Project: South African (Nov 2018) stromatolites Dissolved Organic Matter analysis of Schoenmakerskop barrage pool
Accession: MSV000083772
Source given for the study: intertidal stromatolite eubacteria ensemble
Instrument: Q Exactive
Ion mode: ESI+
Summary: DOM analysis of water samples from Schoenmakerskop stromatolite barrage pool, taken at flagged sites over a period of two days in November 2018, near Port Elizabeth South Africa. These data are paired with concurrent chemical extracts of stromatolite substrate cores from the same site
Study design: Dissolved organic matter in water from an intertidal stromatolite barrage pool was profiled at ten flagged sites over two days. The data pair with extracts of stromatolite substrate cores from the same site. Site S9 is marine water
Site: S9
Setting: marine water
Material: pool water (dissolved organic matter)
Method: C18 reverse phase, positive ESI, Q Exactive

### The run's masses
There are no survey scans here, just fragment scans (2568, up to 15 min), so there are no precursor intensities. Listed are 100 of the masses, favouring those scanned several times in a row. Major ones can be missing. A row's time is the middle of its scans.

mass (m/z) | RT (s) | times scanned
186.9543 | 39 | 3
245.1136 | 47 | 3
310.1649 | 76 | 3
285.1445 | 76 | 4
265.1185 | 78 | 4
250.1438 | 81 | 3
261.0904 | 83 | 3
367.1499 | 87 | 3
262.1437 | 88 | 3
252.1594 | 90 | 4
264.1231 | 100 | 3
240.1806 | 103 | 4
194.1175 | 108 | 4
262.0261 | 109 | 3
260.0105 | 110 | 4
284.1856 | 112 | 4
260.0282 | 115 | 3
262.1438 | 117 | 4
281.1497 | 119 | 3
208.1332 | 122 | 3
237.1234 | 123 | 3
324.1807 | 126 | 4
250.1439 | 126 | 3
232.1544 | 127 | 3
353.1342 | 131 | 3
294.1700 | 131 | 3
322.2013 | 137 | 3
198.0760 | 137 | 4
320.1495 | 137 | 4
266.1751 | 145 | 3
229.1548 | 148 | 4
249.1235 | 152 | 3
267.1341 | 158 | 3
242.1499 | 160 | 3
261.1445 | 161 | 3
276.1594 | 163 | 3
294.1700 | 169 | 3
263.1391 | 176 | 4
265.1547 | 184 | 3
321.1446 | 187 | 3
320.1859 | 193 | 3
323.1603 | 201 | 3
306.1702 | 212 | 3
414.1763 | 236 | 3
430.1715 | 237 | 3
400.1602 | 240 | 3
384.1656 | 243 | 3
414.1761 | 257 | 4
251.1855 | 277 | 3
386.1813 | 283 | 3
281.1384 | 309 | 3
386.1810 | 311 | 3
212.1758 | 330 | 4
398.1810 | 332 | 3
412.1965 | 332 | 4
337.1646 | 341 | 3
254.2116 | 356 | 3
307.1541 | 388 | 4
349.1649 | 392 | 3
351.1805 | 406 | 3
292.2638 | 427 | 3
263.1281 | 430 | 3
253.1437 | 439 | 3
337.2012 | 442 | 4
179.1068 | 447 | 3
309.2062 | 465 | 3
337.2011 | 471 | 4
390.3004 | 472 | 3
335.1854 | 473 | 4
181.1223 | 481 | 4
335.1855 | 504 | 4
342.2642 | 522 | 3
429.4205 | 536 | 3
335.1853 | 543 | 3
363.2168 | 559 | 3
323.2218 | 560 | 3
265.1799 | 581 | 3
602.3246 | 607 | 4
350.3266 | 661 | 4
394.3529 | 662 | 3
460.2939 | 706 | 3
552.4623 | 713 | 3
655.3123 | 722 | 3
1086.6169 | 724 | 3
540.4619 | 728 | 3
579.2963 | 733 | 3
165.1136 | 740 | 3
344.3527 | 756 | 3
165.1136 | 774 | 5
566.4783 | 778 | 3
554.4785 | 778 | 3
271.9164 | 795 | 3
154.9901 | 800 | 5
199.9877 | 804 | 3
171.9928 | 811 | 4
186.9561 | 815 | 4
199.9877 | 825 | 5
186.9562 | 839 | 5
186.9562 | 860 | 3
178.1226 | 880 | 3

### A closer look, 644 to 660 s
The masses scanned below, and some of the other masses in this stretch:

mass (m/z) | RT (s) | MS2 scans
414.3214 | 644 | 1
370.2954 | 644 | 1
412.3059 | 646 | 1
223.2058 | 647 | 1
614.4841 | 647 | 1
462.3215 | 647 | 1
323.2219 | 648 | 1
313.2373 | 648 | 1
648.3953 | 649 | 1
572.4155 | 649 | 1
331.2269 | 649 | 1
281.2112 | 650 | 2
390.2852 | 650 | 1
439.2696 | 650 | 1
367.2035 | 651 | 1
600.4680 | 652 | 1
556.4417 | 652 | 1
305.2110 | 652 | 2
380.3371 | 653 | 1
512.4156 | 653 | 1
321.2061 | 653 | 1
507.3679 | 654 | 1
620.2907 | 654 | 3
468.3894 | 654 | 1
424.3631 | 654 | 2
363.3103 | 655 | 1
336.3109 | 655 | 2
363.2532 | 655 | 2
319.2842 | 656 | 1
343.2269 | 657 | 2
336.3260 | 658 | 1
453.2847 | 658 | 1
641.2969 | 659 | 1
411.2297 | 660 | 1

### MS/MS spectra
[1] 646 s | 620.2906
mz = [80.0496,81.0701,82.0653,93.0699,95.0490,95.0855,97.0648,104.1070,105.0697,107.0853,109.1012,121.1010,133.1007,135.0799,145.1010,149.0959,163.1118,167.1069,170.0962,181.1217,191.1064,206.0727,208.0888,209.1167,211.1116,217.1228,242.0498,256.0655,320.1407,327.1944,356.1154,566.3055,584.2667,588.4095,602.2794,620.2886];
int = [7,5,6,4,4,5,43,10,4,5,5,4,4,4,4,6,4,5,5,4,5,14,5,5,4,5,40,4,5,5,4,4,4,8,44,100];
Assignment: The ion is best explained as C28H46NO14+.
Assigned peaks:
- 620.2886 C28H46NO14+ (precursor)
- 602.2794 C28H44NO13+
- 327.1944 C21H27O3+
- 320.1407 C21H20O3+•
- 256.0655 C7H14NO9+
- 242.0498 C6H12NO9+
- 217.1228 C14H17O2+
- 211.1116 C15H15O+
- 209.1167 C12H17O3+
- 208.0888 C15H12O+•
- 206.0727 C15H10O+•
- 191.1064 C12H15O2+
- 181.1217 C11H17O2+
- 170.0962 C12H12N+
- 167.1069 C10H15O2+
- 163.1118 C11H15O+
- 149.0959 C10H13O+
- 145.1010 C11H13+
- 135.0799 C9H11O+
- 133.1007 C10H13+
- 121.1010 C9H13+
- 109.1012 C8H13+
- 107.0853 C8H11+
- 105.0697 C8H9+
- 104.1070 C5H14NO+
- 97.0648 C6H9O+
- 95.0855 C7H11+
- 95.0490 C6H7O+
- 93.0699 C7H9+
- 82.0653 C5H8N+
- 81.0701 C6H9+
- 80.0496 C5H6N+

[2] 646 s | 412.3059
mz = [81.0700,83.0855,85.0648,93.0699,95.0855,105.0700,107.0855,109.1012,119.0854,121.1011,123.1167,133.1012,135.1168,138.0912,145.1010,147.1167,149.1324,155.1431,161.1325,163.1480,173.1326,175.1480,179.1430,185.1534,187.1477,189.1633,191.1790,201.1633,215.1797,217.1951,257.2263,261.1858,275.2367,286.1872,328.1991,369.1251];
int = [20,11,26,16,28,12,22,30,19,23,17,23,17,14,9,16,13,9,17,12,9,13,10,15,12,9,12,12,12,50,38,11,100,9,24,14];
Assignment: Likely formula C23H38O5 ([M+NH4]+, ion C23H42NO5+).
Assigned peaks:
- 275.2367 C19H31O+
- 217.1951 C16H25+
- 215.1797 C16H23+
- 201.1633 C15H21+
- 191.1790 C14H23+
- 189.1633 C14H21+
- 187.1477 C14H19+
- 185.1534 C11H21O2+
- 179.1430 C12H19O+
- 175.1480 C13H19+
- 173.1326 C13H17+
- 163.1480 C12H19+
- 161.1325 C12H17+
- 155.1431 C10H19O+
- 149.1324 C11H17+
- 147.1167 C11H15+
- 145.1010 C11H13+
- 135.1168 C10H15+
- 133.1012 C10H13+
- 123.1167 C9H15+
- 121.1011 C9H13+
- 119.0854 C9H11+
- 109.1012 C8H13+
- 107.0855 C8H11+
- 105.0700 C8H9+
- 95.0855 C7H11+
- 93.0699 C7H9+
- 85.0648 C5H9O+
- 83.0855 C6H11+
- 81.0700 C6H9+

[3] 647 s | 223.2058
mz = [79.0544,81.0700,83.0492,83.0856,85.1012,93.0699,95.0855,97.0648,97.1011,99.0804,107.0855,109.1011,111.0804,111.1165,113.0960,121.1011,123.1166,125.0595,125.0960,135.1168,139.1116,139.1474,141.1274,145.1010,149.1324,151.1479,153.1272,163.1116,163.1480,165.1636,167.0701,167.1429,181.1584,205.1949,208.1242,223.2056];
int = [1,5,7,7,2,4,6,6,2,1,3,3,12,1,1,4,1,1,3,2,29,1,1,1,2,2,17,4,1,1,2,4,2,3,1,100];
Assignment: Likely formula C15H26O ([M+H]+, ion C15H27O+).
Assigned peaks:
- 223.2056 C15H27O+ (precursor)
- 205.1949 C15H25+
- 181.1584 C12H21O+
- 167.1429 C11H19O+
- 163.1480 C12H19+
- 153.1272 C10H17O+
- 151.1479 C11H19+
- 149.1324 C11H17+
- 139.1116 C9H15O+
- 135.1168 C10H15+
- 125.0960 C8H13O+
- 123.1166 C9H15+
- 121.1011 C9H13+
- 111.0804 C7H11O+
- 109.1011 C8H13+
- 107.0855 C8H11+
- 97.1011 C7H13+
- 97.0648 C6H9O+
- 95.0855 C7H11+
- 93.0699 C7H9+
- 85.1012 C6H13+
- 83.0856 C6H11+
- 83.0492 C5H7O+
- 81.0700 C6H9+

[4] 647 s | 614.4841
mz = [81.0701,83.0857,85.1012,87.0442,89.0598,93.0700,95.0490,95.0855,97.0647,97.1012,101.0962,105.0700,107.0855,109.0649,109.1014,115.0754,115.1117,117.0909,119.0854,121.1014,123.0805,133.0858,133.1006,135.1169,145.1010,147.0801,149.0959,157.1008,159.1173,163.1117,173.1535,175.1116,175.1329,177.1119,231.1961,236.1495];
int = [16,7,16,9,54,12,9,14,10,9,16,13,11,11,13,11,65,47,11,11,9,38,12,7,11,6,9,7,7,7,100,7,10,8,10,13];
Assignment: Likely formula C31H64O10 ([M+NH4]+, ion C31H68NO10+). Likely class: Organooxygen compounds.
Candidates for C31H64O10 [M+NH4]+, with the chance of each:
- CCCCOCC(C)OCC(C)OCC(C)OCC(C)OCC(C)OCC(C)OCC(C)OCC(C)OCC(C)O (0.43)
- CCCCOC(C)COC(C)COC(C)COC(C)COC(C)COC(C)COC(C)COC(C)COC(C)CO (0.14)
- other (0.43)
Assigned peaks:
- 236.1495 C10H22NO5+
- 231.1961 C13H27O3+
- 177.1119 C8H17O4+
- 175.1329 C9H19O3+
- 175.1116 C12H15O+
- 173.1535 C10H21O2+
- 163.1117 C11H15O+
- 159.1173 C12H15+
- 157.1008 C12H13+
- 149.0959 C10H13O+
- 147.0801 C10H11O+
- 145.1010 C11H13+
- 135.1169 C10H15+
- 133.1006 C10H13+
- 133.0858 C6H13O3+
- 123.0805 C8H11O+
- 121.1014 C9H13+
- 119.0854 C9H11+
- 117.0909 C6H13O2+
- 115.1117 C7H15O+
- 115.0754 C6H11O2+
- 109.1014 C8H13+
- 109.0649 C7H9O+
- 107.0855 C8H11+
- 105.0700 C8H9+
- 101.0962 C6H13O+
- 97.1012 C7H13+
- 97.0647 C6H9O+
- 95.0855 C7H11+
- 95.0490 C6H7O+
- 93.0700 C7H9+
- 89.0598 C4H9O2+
- 87.0442 C4H7O2+
- 85.1012 C6H13+
- 83.0857 C6H11+
- 81.0701 C6H9+

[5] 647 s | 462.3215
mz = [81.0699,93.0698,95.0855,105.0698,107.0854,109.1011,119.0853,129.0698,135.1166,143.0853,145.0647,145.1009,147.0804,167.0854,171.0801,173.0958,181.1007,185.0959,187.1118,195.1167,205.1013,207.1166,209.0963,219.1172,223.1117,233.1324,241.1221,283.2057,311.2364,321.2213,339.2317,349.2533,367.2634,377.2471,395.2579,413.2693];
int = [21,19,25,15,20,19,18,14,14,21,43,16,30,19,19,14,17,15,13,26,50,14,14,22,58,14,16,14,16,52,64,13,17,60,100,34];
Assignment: Likely formula C27H40O5 ([M+NH4]+, ion C27H44NO5+).
Assigned peaks:
- 413.2693 C26H37O4+
- 395.2579 C26H35O3+
- 377.2471 C26H33O2+
- 367.2634 C25H35O2+
- 349.2533 C25H33O+
- 311.2364 C22H31O+
- 283.2057 C20H27O+
- 241.1221 C16H17O2+
- 233.1324 C18H17+
- 223.1117 C16H15O+
- 219.1172 C17H15+
- 209.0963 C15H13O+
- 207.1166 C16H15+
- 205.1013 C16H13+
- 195.1167 C15H15+
- 187.1118 C13H15O+
- 185.0959 C13H13O+
- 181.1007 C14H13+
- 173.0958 C12H13O+
- 171.0801 C12H11O+
- 167.0854 C13H11+
- 147.0804 C10H11O+
- 145.1009 C11H13+
- 145.0647 C10H9O+
- 143.0853 C11H11+
- 135.1166 C10H15+
- 129.0698 C10H9+
- 119.0853 C9H11+
- 109.1011 C8H13+
- 107.0854 C8H11+
- 105.0698 C8H9+
- 95.0855 C7H11+
- 93.0698 C7H9+
- 81.0699 C6H9+

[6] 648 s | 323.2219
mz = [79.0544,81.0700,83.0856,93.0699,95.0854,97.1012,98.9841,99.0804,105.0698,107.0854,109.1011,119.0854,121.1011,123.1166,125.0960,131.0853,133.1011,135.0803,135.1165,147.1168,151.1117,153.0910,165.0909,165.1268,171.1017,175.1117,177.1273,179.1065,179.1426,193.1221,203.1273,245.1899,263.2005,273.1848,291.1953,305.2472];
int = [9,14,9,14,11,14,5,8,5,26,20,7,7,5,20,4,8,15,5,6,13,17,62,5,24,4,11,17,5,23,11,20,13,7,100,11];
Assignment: Likely formula C19H30O4 ([M+H]+, ion C19H31O4+).
Assigned peaks:
- 291.1953 C18H27O3+
- 273.1848 C18H25O2+
- 263.2005 C17H27O2+
- 245.1899 C17H25O+
- 203.1273 C10H19O4+
- 193.1221 C12H17O2+
- 179.1426 C12H19O+
- 179.1065 C11H15O2+
- 177.1273 C12H17O+
- 175.1117 C12H15O+
- 171.1017 C9H15O3+
- 165.1268 C11H17O+
- 165.0909 C10H13O2+
- 153.0910 C9H13O2+
- 151.1117 C10H15O+
- 147.1168 C11H15+
- 135.1165 C10H15+
- 135.0803 C9H11O+
- 133.1011 C10H13+
- 131.0853 C10H11+
- 125.0960 C8H13O+
- 123.1166 C9H15+
- 121.1011 C9H13+
- 119.0854 C9H11+
- 109.1011 C8H13+
- 107.0854 C8H11+
- 105.0698 C8H9+
- 99.0804 C6H11O+
- 97.1012 C7H13+
- 95.0854 C7H11+
- 93.0699 C7H9+
- 83.0856 C6H11+
- 81.0700 C6H9+
- 79.0544 C6H7+

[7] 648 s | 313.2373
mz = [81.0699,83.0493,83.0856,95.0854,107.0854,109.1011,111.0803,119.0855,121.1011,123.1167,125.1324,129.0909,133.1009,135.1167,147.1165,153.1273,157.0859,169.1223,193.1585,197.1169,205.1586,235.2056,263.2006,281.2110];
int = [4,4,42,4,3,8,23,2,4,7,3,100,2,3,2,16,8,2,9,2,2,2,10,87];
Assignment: Likely formula C18H32O4 ([M+H]+, ion C18H33O4+).
Assigned peaks:
- 281.2110 C17H29O3+
- 263.2006 C17H27O2+
- 193.1585 C13H21O+
- 157.0859 C8H13O3+
- 153.1273 C10H17O+
- 129.0909 C7H13O2+
- 123.1167 C9H15+
- 121.1011 C9H13+
- 111.0803 C7H11O+
- 109.1011 C8H13+
- 95.0854 C7H11+
- 83.0856 C6H11+

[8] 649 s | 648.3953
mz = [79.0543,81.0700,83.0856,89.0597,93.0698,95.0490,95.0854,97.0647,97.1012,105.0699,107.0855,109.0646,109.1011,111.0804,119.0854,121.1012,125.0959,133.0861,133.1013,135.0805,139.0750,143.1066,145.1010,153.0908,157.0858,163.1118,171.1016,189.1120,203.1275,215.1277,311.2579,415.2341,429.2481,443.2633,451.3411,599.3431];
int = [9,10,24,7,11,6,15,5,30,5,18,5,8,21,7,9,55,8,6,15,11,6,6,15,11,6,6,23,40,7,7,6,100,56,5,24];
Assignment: Likely formula C32H54O12 ([M+NH4]+, ion C32H58NO12+).
Assigned peaks:
- 599.3431 C31H51O11+
- 451.3411 C27H47O5+
- 443.2633 C23H39O8+
- 429.2481 C22H37O8+
- 311.2579 C19H35O3+
- 215.1277 C11H19O4+
- 203.1275 C10H19O4+
- 189.1120 C9H17O4+
- 171.1016 C9H15O3+
- 163.1118 C11H15O+
- 157.0858 C8H13O3+
- 153.0908 C9H13O2+
- 145.1010 C11H13+
- 143.1066 C8H15O2+
- 139.0750 C8H11O2+
- 135.0805 C9H11O+
- 133.1013 C10H13+
- 133.0861 C6H13O3+
- 125.0959 C8H13O+
- 121.1012 C9H13+
- 119.0854 C9H11+
- 111.0804 C7H11O+
- 109.1011 C8H13+
- 109.0646 C7H9O+
- 107.0855 C8H11+
- 105.0699 C8H9+
- 97.1012 C7H13+
- 97.0647 C6H9O+
- 95.0854 C7H11+
- 95.0490 C6H7O+
- 93.0698 C7H9+
- 89.0597 C4H9O2+
- 83.0856 C6H11+
- 81.0700 C6H9+
- 79.0543 C6H7+

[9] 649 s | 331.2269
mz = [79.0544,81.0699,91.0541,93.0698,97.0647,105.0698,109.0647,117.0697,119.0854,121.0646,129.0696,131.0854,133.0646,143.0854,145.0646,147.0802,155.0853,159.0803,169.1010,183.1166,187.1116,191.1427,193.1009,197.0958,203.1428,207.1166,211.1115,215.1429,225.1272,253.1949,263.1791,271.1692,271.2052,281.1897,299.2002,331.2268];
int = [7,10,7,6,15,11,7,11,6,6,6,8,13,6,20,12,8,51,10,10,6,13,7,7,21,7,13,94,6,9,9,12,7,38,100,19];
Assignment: The ion is C21H31O3+.
Assigned peaks:
- 331.2268 C21H31O3+ (precursor)
- 299.2002 C20H27O2+
- 281.1897 C20H25O+
- 271.2052 C19H27O+
- 271.1692 C18H23O2+
- 263.1791 C20H23+
- 253.1949 C19H25+
- 215.1429 C15H19O+
- 203.1428 C14H19O+
- 191.1427 C13H19O+
- 187.1116 C13H15O+
- 183.1166 C14H15+
- 169.1010 C13H13+
- 159.0803 C11H11O+
- 155.0853 C12H11+
- 147.0802 C10H11O+
- 145.0646 C10H9O+
- 143.0854 C11H11+
- 133.0646 C9H9O+
- 131.0854 C10H11+
- 129.0696 C10H9+
- 121.0646 C8H9O+
- 119.0854 C9H11+
- 117.0697 C9H9+
- 109.0647 C7H9O+
- 105.0698 C8H9+
- 97.0647 C6H9O+
- 93.0698 C7H9+
- 91.0541 C7H7+
- 81.0699 C6H9+
- 79.0544 C6H7+

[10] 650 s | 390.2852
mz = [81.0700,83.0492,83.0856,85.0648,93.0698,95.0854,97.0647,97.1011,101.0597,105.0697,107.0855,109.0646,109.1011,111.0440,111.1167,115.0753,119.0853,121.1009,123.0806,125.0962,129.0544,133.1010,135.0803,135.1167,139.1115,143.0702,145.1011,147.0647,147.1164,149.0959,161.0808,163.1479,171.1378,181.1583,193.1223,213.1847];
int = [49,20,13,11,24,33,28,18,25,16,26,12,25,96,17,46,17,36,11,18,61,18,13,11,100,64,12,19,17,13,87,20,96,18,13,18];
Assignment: Likely formula C20H36O6 ([M+NH4]+, ion C20H40NO6+).
Assigned peaks:
- 213.1847 C13H25O2+
- 193.1223 C12H17O2+
- 181.1583 C12H21O+
- 171.1378 C10H19O2+
- 163.1479 C12H19+
- 161.0808 C7H13O4+
- 149.0959 C10H13O+
- 147.1164 C11H15+
- 147.0647 C6H11O4+
- 145.1011 C11H13+
- 143.0702 C7H11O3+
- 139.1115 C9H15O+
- 135.1167 C10H15+
- 135.0803 C9H11O+
- 133.1010 C10H13+
- 129.0544 C6H9O3+
- 125.0962 C8H13O+
- 123.0806 C8H11O+
- 121.1009 C9H13+
- 119.0853 C9H11+
- 115.0753 C6H11O2+
- 111.1167 C8H15+
- 111.0440 C6H7O2+
- 109.1011 C8H13+
- 109.0646 C7H9O+
- 107.0855 C8H11+
- 105.0697 C8H9+
- 101.0597 C5H9O2+
- 97.1011 C7H13+
- 97.0647 C6H9O+
- 95.0854 C7H11+
- 93.0698 C7H9+
- 85.0648 C5H9O+
- 83.0856 C6H11+
- 83.0492 C5H7O+
- 81.0700 C6H9+

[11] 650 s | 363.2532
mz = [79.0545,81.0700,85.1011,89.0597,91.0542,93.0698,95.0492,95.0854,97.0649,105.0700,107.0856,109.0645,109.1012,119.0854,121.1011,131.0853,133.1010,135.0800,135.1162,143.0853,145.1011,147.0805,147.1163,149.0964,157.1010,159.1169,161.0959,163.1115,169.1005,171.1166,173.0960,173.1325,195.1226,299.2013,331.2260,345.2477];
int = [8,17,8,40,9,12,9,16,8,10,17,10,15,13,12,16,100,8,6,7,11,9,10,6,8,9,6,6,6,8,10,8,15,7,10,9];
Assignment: The ion is C22H35O4+.
Assigned peaks:
- 331.2260 C21H31O3+
- 299.2013 C20H27O2+
- 173.1325 C13H17+
- 173.0960 C12H13O+
- 171.1166 C13H15+
- 169.1005 C13H13+
- 163.1115 C11H15O+
- 161.0959 C11H13O+
- 159.1169 C12H15+
- 157.1010 C12H13+
- 149.0964 C10H13O+
- 147.1163 C11H15+
- 147.0805 C10H11O+
- 145.1011 C11H13+
- 143.0853 C11H11+
- 135.1162 C10H15+
- 135.0800 C9H11O+
- 133.1010 C10H13+
- 131.0853 C10H11+
- 121.1011 C9H13+
- 119.0854 C9H11+
- 109.1012 C8H13+
- 109.0645 C7H9O+
- 107.0856 C8H11+
- 105.0700 C8H9+
- 97.0649 C6H9O+
- 95.0854 C7H11+
- 95.0492 C6H7O+
- 93.0698 C7H9+
- 91.0542 C7H7+
- 85.1011 C6H13+
- 81.0700 C6H9+
- 79.0545 C6H7+

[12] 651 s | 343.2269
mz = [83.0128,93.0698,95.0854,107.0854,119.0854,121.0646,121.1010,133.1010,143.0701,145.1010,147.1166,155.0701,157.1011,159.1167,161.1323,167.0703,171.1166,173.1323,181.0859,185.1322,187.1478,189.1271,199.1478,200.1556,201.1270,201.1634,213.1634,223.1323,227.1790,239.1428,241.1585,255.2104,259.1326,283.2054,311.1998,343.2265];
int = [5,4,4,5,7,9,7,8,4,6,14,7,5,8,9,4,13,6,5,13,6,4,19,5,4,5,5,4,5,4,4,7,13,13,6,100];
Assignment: The ion is C22H31O3+.
Assigned peaks:
- 343.2265 C22H31O3+ (precursor)
- 311.1998 C21H27O2+
- 283.2054 C20H27O+
- 259.1326 C16H19O3+
- 255.2104 C19H27+
- 241.1585 C17H21O+
- 239.1428 C17H19O+
- 227.1790 C17H23+
- 223.1323 C13H19O3+
- 213.1634 C16H21+
- 201.1634 C15H21+
- 201.1270 C14H17O+
- 200.1556 C15H20+•
- 199.1478 C15H19+
- 189.1271 C13H17O+
- 187.1478 C14H19+
- 185.1322 C14H17+
- 181.0859 C10H13O3+
- 173.1323 C13H17+
- 171.1166 C13H15+
- 167.0703 C9H11O3+
- 161.1323 C12H17+
- 159.1167 C12H15+
- 157.1011 C12H13+
- 155.0701 C8H11O3+
- 147.1166 C11H15+
- 145.1010 C11H13+
- 143.0701 C7H11O3+
- 133.1010 C10H13+
- 121.1010 C9H13+
- 121.0646 C8H9O+
- 119.0854 C9H11+
- 107.0854 C8H11+
- 95.0854 C7H11+
- 93.0698 C7H9+
- 83.0128 C4H3O2+

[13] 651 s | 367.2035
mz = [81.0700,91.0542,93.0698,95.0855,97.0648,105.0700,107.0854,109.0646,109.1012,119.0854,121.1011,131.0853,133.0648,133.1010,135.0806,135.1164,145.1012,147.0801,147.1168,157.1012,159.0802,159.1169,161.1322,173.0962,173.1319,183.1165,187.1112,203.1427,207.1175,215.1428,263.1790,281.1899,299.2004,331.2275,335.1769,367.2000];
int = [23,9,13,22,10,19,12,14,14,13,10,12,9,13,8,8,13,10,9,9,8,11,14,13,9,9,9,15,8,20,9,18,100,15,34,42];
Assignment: Formula candidates: C20H32O4P+ 0.29. Neutral losses: CH4O to 335.1769, HCl to 331.2275. Low-mass fragments fit 173.1319 C13H17+, 161.1322 C12H17+, 159.1169 C12H15+, 157.1012 C12H13+, 147.1168 C11H15+, 145.1012 C11H13+, 135.1164 C10H15+, 135.0806 C9H11O+, 133.1010 C10H13+, 131.0853 C10H11+, 121.1011 C9H13+, 119.0854 C9H11+, 109.1012 C8H13+, 109.0646 C7H9O+, 107.0854 C8H11+, 105.0700 C8H9+, 97.0648 C6H9O+, 95.0855 C7H11+, 93.0698 C7H9+, 91.0542 C7H7+, 81.0700 C6H9+.

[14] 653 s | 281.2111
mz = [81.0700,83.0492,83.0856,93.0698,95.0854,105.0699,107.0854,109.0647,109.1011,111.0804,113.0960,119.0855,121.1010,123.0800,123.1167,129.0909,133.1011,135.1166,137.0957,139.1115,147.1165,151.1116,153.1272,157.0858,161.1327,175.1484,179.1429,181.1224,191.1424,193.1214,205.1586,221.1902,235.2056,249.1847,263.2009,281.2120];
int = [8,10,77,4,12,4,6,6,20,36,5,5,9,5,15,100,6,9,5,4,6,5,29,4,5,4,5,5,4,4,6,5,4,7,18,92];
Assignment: The ion is C17H29O3+.
Assigned peaks:
- 281.2120 C17H29O3+ (precursor)
- 263.2009 C17H27O2+
- 249.1847 C16H25O2+
- 235.2056 C16H27O+
- 221.1902 C15H25O+
- 205.1586 C14H21O+
- 181.1224 C11H17O2+
- 179.1429 C12H19O+
- 161.1327 C12H17+
- 153.1272 C10H17O+
- 151.1116 C10H15O+
- 147.1165 C11H15+
- 137.0957 C9H13O+
- 135.1166 C10H15+
- 133.1011 C10H13+
- 129.0909 C7H13O2+
- 123.1167 C9H15+
- 123.0800 C8H11O+
- 121.1010 C9H13+
- 119.0855 C9H11+
- 113.0960 C7H13O+
- 111.0804 C7H11O+
- 109.1011 C8H13+
- 109.0647 C7H9O+
- 107.0854 C8H11+
- 95.0854 C7H11+
- 93.0698 C7H9+
- 83.0856 C6H11+
- 83.0492 C5H7O+
- 81.0700 C6H9+

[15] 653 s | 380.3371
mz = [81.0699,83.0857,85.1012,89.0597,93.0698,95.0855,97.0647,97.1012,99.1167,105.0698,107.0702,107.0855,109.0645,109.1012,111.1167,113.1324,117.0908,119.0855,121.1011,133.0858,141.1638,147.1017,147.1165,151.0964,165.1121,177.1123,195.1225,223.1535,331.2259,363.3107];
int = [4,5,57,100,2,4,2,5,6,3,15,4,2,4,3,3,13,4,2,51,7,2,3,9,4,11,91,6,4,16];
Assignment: Likely 3,6,9,12-Tetraoxatetracosan-1-ol, CCCCCCCCCCCCOCCOCCOCCOCCO or a close isomer (C20H42O5, [M+NH4]+). Likely class: Organooxygen compounds.
Assigned peaks:
- 363.3107 C20H43O5+
- 223.1535 C10H23O5+
- 195.1225 C8H19O5+
- 165.1121 C7H17O4+
- 151.0964 C6H15O4+
- 141.1638 C10H21+
- 117.0908 C6H13O2+
- 107.0702 C4H11O3+
- 99.1167 C7H15+
- 97.1012 C7H13+
- 85.1012 C6H13+
- 83.0857 C6H11+
- 81.0699 C6H9+

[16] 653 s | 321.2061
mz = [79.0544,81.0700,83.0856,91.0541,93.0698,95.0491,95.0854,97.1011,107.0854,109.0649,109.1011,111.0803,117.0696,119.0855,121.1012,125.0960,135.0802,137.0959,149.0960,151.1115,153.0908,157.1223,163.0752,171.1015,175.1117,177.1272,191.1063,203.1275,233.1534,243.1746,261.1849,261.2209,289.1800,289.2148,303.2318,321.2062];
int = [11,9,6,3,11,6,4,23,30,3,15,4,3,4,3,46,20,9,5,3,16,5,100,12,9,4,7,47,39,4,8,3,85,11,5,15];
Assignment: Likely formula C19H28O4 ([M+H]+, ion C19H29O4+).
Assigned peaks:
- 321.2062 C19H29O4+ (precursor)
- 289.1800 C18H25O3+
- 261.1849 C17H25O2+
- 243.1746 C17H23O+
- 233.1534 C15H21O2+
- 203.1275 C10H19O4+
- 191.1063 C12H15O2+
- 175.1117 C12H15O+
- 171.1015 C9H15O3+
- 163.0752 C10H11O2+
- 157.1223 C9H17O2+
- 153.0908 C9H13O2+
- 149.0960 C10H13O+
- 137.0959 C9H13O+
- 135.0802 C9H11O+
- 125.0960 C8H13O+
- 109.1011 C8H13+
- 107.0854 C8H11+
- 97.1011 C7H13+
- 95.0491 C6H7O+
- 93.0698 C7H9+
- 83.0856 C6H11+
- 81.0700 C6H9+
- 79.0544 C6H7+

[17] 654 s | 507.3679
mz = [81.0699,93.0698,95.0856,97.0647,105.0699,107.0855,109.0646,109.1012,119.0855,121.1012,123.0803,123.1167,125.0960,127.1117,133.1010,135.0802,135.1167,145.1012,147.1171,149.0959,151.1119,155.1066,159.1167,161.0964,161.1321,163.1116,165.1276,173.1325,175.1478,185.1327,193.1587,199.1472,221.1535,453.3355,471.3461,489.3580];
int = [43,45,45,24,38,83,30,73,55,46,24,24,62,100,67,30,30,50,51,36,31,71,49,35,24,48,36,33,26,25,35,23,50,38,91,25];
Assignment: The ion is C30H51O6+. Likely class: Prenol lipids.
Assigned peaks:
- 489.3580 C30H49O5+
- 471.3461 C30H47O4+
- 453.3355 C30H45O3+
- 221.1535 C14H21O2+
- 199.1472 C15H19+
- 193.1587 C13H21O+
- 185.1327 C14H17+
- 175.1478 C13H19+
- 173.1325 C13H17+
- 165.1276 C11H17O+
- 163.1116 C11H15O+
- 161.1321 C12H17+
- 161.0964 C11H13O+
- 159.1167 C12H15+
- 155.1066 C9H15O2+
- 151.1119 C10H15O+
- 149.0959 C10H13O+
- 147.1171 C11H15+
- 145.1012 C11H13+
- 135.1167 C10H15+
- 135.0802 C9H11O+
- 133.1010 C10H13+
- 127.1117 C8H15O+
- 125.0960 C8H13O+
- 123.1167 C9H15+
- 123.0803 C8H11O+
- 121.1012 C9H13+
- 119.0855 C9H11+
- 109.1012 C8H13+
- 109.0646 C7H9O+
- 107.0855 C8H11+
- 105.0699 C8H9+
- 97.0647 C6H9O+
- 95.0856 C7H11+
- 93.0698 C7H9+
- 81.0699 C6H9+

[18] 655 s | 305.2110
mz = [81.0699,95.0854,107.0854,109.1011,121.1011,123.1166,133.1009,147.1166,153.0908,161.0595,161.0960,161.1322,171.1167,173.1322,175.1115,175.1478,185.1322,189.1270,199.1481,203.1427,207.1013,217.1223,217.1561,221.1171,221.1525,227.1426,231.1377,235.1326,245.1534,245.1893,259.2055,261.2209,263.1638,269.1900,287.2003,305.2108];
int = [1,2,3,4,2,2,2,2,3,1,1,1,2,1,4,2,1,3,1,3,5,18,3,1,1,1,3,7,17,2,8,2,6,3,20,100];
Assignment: The ion is C19H29O3+.
Assigned peaks:
- 305.2108 C19H29O3+ (precursor)
- 287.2003 C19H27O2+
- 269.1900 C19H25O+
- 263.1638 C16H23O3+
- 261.2209 C18H29O+
- 259.2055 C18H27O+
- 245.1893 C17H25O+
- 245.1534 C16H21O2+
- 235.1326 C14H19O3+
- 231.1377 C15H19O2+
- 227.1426 C16H19O+
- 221.1525 C14H21O2+
- 221.1171 C13H17O3+
- 217.1223 C14H17O2+
- 207.1013 C12H15O3+
- 203.1427 C14H19O+
- 199.1481 C15H19+
- 189.1270 C13H17O+
- 185.1322 C14H17+
- 175.1478 C13H19+
- 175.1115 C12H15O+
- 173.1322 C13H17+
- 171.1167 C13H15+
- 161.1322 C12H17+
- 161.0960 C11H13O+
- 161.0595 C10H9O2+
- 153.0908 C9H13O2+
- 147.1166 C11H15+
- 133.1009 C10H13+
- 123.1166 C9H15+
- 121.1011 C9H13+
- 109.1011 C8H13+
- 107.0854 C8H11+
- 95.0854 C7H11+
- 81.0699 C6H9+

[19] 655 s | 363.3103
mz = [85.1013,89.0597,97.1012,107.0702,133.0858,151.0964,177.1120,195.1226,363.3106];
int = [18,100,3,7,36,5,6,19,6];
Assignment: Appears at about the same time as scan 15, and together they fit one molecule, C20H42O5, as [M+NH4]+ there and [M+H]+ here. So this ion is probably C20H43O5+.
Assigned peaks:
- 363.3106 C20H43O5+ (precursor)
- 195.1226 C8H19O5+
- 151.0964 C6H15O4+
- 107.0702 C4H11O3+
- 85.1013 C6H13+

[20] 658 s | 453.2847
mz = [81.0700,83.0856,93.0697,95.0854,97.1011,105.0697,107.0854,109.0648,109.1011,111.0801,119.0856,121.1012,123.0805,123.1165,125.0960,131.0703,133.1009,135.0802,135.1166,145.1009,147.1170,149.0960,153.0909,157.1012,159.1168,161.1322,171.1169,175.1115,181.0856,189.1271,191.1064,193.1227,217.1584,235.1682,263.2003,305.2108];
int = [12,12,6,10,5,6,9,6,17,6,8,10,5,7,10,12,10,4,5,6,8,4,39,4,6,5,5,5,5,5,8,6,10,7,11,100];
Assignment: Best ion formula, uncertain: C25H41O7+.
Assigned peaks:
- 305.2108 C19H29O3+
- 263.2003 C17H27O2+
- 235.1682 C15H23O2+
- 217.1584 C15H21O+
- 193.1227 C12H17O2+
- 191.1064 C12H15O2+
- 189.1271 C13H17O+
- 181.0856 C10H13O3+
- 175.1115 C12H15O+
- 171.1169 C13H15+
- 161.1322 C12H17+
- 159.1168 C12H15+
- 157.1012 C12H13+
- 153.0909 C9H13O2+
- 149.0960 C10H13O+
- 147.1170 C11H15+
- 145.1009 C11H13+
- 135.1166 C10H15+
- 135.0802 C9H11O+
- 133.1009 C10H13+
- 131.0703 C6H11O3+
- 125.0960 C8H13O+
- 123.1165 C9H15+
- 123.0805 C8H11O+
- 121.1012 C9H13+
- 119.0856 C9H11+
- 111.0801 C7H11O+
- 109.1011 C8H13+
- 109.0648 C7H9O+
- 107.0854 C8H11+
- 105.0697 C8H9+
- 97.1011 C7H13+
- 95.0854 C7H11+
- 93.0697 C7H9+
- 83.0856 C6H11+
- 81.0700 C6H9+

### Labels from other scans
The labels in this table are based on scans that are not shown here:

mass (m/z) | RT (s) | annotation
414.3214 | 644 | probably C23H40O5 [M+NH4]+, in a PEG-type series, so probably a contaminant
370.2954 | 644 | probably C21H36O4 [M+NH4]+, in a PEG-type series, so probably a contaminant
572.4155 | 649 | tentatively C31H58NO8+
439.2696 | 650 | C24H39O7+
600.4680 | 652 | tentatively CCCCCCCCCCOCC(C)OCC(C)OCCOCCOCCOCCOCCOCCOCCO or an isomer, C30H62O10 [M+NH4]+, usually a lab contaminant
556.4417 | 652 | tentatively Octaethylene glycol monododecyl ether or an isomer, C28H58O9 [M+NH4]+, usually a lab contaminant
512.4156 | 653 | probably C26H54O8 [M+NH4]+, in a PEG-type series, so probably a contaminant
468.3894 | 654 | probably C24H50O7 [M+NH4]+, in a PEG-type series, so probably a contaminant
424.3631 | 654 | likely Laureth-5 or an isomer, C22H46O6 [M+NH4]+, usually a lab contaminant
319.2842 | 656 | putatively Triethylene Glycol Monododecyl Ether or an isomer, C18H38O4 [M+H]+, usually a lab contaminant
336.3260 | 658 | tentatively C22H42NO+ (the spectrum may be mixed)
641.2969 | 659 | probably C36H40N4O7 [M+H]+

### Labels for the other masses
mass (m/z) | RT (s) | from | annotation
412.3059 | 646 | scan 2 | probably C23H38O5 [M+NH4]+
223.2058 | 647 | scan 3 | probably C15H26O [M+H]+
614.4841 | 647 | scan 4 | probably C31H64O10 [M+NH4]+, in a PEG-type series, so probably a contaminant
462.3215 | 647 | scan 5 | probably C27H40O5 [M+NH4]+
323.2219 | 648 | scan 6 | probably C19H30O4 [M+H]+
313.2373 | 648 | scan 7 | probably C18H32O4 [M+H]+
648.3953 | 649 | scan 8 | probably C32H54O12 [M+NH4]+
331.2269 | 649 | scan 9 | C21H31O3+
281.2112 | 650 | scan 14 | C17H29O3+
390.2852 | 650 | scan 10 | probably C20H36O6 [M+NH4]+
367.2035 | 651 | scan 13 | unassigned
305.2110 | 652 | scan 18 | C19H29O3+
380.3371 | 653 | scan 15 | likely 3,6,9,12-Tetraoxatetracosan-1-ol or an isomer, C20H42O5 [M+NH4]+, usually a lab contaminant
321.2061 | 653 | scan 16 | probably C19H28O4 [M+H]+
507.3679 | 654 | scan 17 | C30H51O6+
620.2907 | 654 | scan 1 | C28H46NO14+
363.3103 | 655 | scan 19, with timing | probably [M+H]+ of the molecule that gives 380.3371 (likely 3,6,9,12-Tetraoxatetracosan-1-ol or an isomer), usually a lab contaminant
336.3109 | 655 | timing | probably [M+NH4]+ of the molecule that gives 319.2842 (putatively Triethylene Glycol Monododecyl Ether or an isomer), usually a lab contaminant
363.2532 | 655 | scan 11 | C22H35O4+
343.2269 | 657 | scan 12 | C22H31O3+
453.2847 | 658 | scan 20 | tentatively C25H41O7+
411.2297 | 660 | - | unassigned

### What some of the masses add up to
- At 653 s, 2 masses probably come from one molecule, likely 3,6,9,12-Tetraoxatetracosan-1-ol or an isomer (C20H42O5), usually a lab contaminant: 380.3371 [M+NH4]+ and 363.3103 [M+H]+.
- At 656 s, 2 masses probably come from one molecule, putatively Triethylene Glycol Monododecyl Ether or an isomer (C18H38O4), usually a lab contaminant: 319.2842 [M+H]+ and 336.3109 [M+NH4]+.